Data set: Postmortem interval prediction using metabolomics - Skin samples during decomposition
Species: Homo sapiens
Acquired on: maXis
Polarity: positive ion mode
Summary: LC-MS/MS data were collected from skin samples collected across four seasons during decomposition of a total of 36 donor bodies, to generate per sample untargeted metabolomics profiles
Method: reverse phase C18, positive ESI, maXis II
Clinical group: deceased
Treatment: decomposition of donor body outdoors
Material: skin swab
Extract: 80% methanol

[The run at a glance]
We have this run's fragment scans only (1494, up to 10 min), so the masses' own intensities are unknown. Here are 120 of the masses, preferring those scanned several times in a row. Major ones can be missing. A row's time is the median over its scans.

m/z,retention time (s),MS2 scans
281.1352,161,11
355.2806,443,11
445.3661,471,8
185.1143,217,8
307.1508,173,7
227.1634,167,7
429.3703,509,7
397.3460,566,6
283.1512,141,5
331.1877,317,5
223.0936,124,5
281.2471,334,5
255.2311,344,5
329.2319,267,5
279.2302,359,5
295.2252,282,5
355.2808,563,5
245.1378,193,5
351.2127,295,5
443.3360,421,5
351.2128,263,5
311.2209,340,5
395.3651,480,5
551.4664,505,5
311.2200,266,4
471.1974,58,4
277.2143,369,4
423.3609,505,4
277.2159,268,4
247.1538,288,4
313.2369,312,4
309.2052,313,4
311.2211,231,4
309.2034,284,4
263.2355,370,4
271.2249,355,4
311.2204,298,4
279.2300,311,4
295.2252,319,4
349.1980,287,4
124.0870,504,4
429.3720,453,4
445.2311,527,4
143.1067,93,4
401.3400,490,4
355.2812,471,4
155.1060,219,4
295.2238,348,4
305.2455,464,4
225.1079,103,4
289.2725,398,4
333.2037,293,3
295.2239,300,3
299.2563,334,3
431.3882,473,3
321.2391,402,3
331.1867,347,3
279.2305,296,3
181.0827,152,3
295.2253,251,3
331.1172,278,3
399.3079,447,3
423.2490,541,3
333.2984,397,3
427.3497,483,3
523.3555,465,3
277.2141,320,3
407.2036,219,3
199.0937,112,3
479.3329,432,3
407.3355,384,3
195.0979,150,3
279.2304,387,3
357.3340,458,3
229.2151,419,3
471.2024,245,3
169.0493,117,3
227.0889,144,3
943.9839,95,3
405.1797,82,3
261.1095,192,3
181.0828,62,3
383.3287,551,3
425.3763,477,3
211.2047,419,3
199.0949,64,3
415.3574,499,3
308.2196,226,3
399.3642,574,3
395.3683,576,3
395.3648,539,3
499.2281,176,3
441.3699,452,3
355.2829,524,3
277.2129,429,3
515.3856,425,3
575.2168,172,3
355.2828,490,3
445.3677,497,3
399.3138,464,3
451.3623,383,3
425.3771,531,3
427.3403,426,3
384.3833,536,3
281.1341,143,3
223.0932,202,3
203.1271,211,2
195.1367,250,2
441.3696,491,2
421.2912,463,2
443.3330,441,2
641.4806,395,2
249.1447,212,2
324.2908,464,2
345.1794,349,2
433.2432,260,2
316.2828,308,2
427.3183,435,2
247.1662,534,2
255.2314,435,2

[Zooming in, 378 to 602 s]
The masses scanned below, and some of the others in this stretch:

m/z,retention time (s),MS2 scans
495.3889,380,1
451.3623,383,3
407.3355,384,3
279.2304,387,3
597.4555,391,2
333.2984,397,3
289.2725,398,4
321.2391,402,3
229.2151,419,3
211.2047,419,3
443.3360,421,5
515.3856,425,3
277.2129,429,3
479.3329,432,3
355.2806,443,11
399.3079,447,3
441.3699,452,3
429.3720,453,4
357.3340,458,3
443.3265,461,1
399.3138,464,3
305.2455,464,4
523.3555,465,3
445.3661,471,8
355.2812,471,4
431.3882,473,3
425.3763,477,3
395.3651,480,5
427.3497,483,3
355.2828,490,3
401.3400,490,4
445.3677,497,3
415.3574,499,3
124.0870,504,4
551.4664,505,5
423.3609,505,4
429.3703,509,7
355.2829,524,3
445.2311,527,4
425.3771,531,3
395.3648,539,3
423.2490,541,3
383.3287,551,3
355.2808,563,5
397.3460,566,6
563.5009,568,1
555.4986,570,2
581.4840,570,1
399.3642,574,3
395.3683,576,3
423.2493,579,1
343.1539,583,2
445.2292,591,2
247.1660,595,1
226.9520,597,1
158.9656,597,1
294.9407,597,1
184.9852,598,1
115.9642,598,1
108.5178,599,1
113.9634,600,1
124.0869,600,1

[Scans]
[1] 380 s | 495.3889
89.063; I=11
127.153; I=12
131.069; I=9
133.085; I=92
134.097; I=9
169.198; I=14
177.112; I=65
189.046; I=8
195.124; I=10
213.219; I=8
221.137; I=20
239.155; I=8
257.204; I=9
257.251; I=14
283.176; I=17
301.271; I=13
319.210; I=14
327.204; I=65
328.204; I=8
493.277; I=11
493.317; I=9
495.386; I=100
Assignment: C26H55O8+; most likely C26H54O8 as [M+H]+. No structure assigned. Estimated probability 0.76.
Ranked candidates for C26H54O8 [M+H]+: Dodecylheptaglycol, CCCCCCCCCCCCOCCOCCOCCOCCOCCOCCOCCO 0.38; CCCCCCCCCCCCC(O)COCCOCCOCCOCCOCCOCCO 0.05; CCCCCCOCCOCCOCCOCCOCCOCCOCCOCCCCCC 0.05; CCCCCCCC(CCCC)OCCOCCOCCOCCOCCOCCOCCO 0.04; CCCCCCCOCCOCCOCCOCCOCCOCCOCCOCCCCC 0.03; other 0.45
Fragment ions: 131.069 C6H11O3+; 133.085 C6H13O3+; 177.112 C8H17O4+; 195.124 C8H19O5+; 213.219 C14H29O+; 221.137 C10H21O5+; 283.176 C12H27O7+; 301.271 C18H37O3+; 327.204 C14H31O8+; 495.386 C26H55O8+ (precursor)

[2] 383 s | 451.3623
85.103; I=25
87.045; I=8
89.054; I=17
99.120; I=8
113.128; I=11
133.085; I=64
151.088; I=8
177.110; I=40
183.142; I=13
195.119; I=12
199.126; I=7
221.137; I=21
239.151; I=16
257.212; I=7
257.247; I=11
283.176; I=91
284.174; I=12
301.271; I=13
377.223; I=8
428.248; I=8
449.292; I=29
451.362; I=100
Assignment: C24H51O7+; most likely C24H50O7 as [M+H]+. No structure assigned. Estimated probability 0.91.
Ranked candidates for C24H50O7 [M+H]+: Hexaethylene glycol monododecyl ether, CCCCCCCCCCCCOCCOCCOCCOCCOCCOCCO 0.38; CCCCCCCCOCCOCCOCCOCCOCCOCCCCCCO 0.06; CCCCCCCCCCCCC(O)COCCOCCOCCOCCOCCO 0.05; CCCCCCCC(CCCC)OCCOCCOCCOCCOCCOCCO 0.04; CCCCCCCCOCCOCCOCCOCCOCCOCCOCCCC 0.03; other 0.44
Fragment ions: 85.103 C6H13+; 87.045 C4H7O2+; 239.151 C10H23O6+; 257.247 C16H33O2+; 283.176 C12H27O7+; 301.271 C18H37O3+; 451.362 C24H51O7+ (precursor)

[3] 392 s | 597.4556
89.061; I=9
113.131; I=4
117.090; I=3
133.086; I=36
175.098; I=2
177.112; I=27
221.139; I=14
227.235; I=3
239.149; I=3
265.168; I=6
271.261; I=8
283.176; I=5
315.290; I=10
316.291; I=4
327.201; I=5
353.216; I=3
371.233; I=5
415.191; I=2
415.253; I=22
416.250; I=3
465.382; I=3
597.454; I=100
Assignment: C31H65O10+; most likely C31H64O10 as [M+H]+. No structure assigned. Estimated probability 0.94. Class: Organooxygen compounds.
Ranked candidates for C31H64O10 [M+H]+: CCCCCCCCCCCCCOCCOCCOCCOCCOCCOCCOCCOCCOCCO 0.16; CC(C)CCCCCCCCCCOCCOCCOCCOCCOCCOCCOCCOCCOCCO 0.05; other 0.79
Fragment ions: 89.061 C4H9O2+; 113.131 C8H17+; 117.090 C6H13O2+; 133.086 C6H13O3+; 175.098 C8H15O4+; 177.112 C8H17O4+; 221.139 C10H21O5+; 227.235 C15H31O+; 239.149 C10H23O6+; 265.168 C12H25O6+; 271.261 C17H35O2+; 283.176 C12H27O7+; 315.290 C19H39O3+; 327.201 C14H31O8+; 353.216 C16H33O8+; 415.253 C18H39O10+; 465.382 C25H53O7+; 597.454 C31H65O10+ (precursor)

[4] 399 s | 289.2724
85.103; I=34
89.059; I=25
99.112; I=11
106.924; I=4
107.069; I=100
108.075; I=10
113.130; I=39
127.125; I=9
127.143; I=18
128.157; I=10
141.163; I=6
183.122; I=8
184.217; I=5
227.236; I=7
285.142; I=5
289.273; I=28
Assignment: C17H37O3+; most likely C17H36O3 as [M+H]+. No structure assigned. Estimated probability 0.95.
Ranked candidates for C17H36O3 [M+H]+: 2-(2-tridecoxyethoxy)ethanol, CCCCCCCCCCCCCOCCOCCO 0.39; 2-[2-(11-methyldodecoxy)ethoxy]ethanol, CC(C)CCCCCCCCCCOCCOCCO 0.04; other 0.57
Fragment ions: 85.103 C6H13+; 107.069 C4H11O3+; 141.163 C10H21+; 227.236 C15H31O+ (loss of C2H6O2); 289.273 C17H37O3+ (precursor)

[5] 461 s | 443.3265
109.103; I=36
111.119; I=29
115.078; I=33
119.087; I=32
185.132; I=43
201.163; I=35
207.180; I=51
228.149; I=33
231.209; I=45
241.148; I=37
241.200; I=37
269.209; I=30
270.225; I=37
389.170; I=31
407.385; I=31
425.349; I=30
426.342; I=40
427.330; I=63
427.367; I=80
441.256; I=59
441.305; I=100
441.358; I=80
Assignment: By mass alone: 111.119 C8H15+, 109.103 C8H13+.

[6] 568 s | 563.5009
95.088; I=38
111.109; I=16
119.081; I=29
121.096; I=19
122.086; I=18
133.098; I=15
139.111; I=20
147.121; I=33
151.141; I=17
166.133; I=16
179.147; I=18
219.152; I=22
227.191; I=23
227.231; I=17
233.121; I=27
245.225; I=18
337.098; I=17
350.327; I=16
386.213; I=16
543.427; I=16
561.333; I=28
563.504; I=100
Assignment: Tentative composition C36H67O4+. A better scan would help confirm this. Much of the strong signal is not assigned to this ion.

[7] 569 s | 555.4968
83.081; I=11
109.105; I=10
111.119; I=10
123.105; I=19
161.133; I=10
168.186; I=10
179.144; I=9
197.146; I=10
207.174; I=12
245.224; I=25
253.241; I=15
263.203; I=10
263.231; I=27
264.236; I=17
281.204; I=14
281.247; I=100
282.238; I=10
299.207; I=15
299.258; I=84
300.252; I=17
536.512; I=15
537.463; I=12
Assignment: Tentative composition C34H67O5+. Estimated probability 0.81.
Fragment ions: 111.119 C8H15+; 161.133 C12H17+; 179.144 C12H19O+; 207.174 C14H23O+; 245.224 C18H29+; 263.203 C17H27O2+; 281.247 C18H33O2+; 299.258 C18H35O3+

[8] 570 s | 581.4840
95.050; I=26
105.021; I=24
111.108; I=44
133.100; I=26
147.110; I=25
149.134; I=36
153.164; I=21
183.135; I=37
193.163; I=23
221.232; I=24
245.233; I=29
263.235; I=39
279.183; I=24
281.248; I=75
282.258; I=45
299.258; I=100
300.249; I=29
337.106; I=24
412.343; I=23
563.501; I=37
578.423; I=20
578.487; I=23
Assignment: By mass alone: 153.164 C11H21+, 149.134 C11H17+.

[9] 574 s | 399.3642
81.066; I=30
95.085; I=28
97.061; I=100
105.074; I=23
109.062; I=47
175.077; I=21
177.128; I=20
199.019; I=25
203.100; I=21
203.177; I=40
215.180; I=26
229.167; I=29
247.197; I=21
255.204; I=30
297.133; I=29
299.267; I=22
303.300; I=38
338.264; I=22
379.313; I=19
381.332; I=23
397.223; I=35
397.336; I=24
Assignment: Tentative composition C28H47O+. This spectrum alone may not be enough to confirm it.

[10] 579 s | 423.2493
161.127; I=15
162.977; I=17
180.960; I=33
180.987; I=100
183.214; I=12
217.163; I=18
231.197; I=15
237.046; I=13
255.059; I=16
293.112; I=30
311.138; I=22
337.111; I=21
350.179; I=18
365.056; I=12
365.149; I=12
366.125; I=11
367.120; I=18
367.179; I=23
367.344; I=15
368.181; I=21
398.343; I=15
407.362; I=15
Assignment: C20H40O7P+; most likely C20H39O7P as [M+H]+. No structure assigned. Much of the strong signal is not assigned to this ion.

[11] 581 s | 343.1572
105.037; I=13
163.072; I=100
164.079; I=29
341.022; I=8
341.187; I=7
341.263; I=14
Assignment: Tentative composition C20H23O5+. A better scan would help confirm this. Much of the strong signal is not assigned to this ion.

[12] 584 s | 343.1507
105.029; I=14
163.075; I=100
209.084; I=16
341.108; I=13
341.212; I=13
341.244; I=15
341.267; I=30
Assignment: Tentative composition C20H23O5+. A better scan would help confirm this.

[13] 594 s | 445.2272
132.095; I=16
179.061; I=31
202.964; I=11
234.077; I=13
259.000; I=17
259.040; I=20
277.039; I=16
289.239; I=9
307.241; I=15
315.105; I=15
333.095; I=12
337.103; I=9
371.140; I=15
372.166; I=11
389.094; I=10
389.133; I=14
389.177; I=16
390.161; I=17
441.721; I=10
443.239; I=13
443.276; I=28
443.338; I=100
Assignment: Tentative composition C20H39NaO7P+. A better scan would help confirm this.

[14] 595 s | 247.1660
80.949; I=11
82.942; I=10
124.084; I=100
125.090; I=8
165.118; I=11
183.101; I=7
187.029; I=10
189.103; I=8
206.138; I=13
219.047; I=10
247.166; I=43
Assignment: Ion formula C12H19N6+; adduct and structure open. A better scan would help confirm this. Much of the strong signal is not assigned to this ion.

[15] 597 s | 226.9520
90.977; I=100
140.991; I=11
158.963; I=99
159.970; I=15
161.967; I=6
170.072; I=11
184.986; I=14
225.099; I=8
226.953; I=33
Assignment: Reads as salt cluster ion. Estimated probability 0.80.

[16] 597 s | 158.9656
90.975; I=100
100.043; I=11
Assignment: Reads as salt cluster ion. A better scan would help confirm this. Estimated probability 0.51.

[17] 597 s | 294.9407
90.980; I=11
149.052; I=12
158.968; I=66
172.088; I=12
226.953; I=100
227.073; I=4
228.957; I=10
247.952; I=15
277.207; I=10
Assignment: Reads as salt cluster ion. Estimated probability 0.80.

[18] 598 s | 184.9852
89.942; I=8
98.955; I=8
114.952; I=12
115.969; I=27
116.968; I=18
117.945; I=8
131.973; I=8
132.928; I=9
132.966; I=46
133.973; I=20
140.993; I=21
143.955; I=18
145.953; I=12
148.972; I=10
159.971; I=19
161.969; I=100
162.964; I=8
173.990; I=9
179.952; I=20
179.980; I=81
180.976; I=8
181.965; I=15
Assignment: Reads as inorganic or metal-containing ion. Estimated probability 0.80.

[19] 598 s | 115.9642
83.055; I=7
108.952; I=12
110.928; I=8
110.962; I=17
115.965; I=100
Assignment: Reads as inorganic or metal-containing ion. A better scan would help confirm this. Estimated probability 0.72.

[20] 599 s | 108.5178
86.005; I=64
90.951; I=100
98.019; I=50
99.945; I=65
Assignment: Reads as inorganic or metal-containing ion. A better scan would help confirm this. Estimated probability 0.78.

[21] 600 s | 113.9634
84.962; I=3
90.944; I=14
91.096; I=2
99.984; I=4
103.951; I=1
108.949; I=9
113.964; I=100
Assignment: Reads as inorganic or metal-containing ion. A better scan would help confirm this. Estimated probability 0.75.

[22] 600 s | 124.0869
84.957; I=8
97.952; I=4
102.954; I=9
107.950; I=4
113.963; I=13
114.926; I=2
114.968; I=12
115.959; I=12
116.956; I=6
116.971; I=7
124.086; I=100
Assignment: Tentative composition C6H10N3+. A better scan would help confirm this.

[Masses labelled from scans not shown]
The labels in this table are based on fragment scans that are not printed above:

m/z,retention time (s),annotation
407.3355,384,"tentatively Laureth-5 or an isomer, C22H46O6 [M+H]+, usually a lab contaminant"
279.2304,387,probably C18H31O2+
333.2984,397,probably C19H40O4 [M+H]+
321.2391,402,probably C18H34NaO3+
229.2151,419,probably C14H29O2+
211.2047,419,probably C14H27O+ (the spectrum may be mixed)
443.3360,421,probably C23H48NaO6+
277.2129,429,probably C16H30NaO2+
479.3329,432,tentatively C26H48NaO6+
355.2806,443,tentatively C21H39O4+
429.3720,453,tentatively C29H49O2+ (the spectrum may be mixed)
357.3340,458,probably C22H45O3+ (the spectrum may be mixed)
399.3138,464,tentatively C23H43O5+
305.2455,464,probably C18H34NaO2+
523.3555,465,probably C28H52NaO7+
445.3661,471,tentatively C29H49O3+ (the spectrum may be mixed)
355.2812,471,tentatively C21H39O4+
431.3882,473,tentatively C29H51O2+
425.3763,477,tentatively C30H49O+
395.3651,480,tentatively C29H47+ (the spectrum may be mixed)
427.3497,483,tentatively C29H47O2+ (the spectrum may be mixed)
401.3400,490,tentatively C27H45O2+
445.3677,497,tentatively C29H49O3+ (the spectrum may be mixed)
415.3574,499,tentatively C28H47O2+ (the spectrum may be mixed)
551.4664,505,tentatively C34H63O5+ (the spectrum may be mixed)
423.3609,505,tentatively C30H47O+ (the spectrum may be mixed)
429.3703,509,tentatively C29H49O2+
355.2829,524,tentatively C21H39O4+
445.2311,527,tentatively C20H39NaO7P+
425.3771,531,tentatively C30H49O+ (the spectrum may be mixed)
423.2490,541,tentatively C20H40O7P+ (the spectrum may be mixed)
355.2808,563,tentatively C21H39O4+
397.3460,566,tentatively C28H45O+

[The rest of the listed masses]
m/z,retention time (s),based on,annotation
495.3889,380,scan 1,probably C26H54O8 [M+H]+
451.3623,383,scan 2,probably C24H50O7 [M+H]+
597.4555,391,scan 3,probably C31H64O10 [M+H]+
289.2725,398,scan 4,probably C17H36O3 [M+H]+
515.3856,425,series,"likely an ethoxylated polymer, in a series with steps of C2H4O"
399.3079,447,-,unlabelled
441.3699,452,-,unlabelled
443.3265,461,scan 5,unlabelled
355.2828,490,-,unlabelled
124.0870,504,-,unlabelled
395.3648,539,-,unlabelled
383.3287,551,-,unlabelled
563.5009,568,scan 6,tentatively C36H67O4+ (the spectrum may be mixed)
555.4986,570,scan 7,tentatively C34H67O5+
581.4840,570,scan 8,unlabelled
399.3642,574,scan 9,tentatively C28H47O+
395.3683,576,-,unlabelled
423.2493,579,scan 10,probably C20H39O7P [M+H]+ (the spectrum may be mixed)
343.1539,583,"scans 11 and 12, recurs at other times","tentatively C20H23O5+ (the spectrum may be mixed) (perhaps background, or a peak's tail)"
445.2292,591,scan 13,tentatively C20H39NaO7P+
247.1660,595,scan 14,probably C12H19N6+ (the spectrum may be mixed)
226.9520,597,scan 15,probably a salt cluster ion
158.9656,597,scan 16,probably a salt cluster ion
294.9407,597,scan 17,probably a salt cluster ion
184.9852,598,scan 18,probably an inorganic or metal-containing ion
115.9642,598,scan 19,probably an inorganic or metal-containing ion
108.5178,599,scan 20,probably an inorganic or metal-containing ion
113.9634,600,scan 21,probably an inorganic or metal-containing ion
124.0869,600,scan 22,tentatively C6H10N3+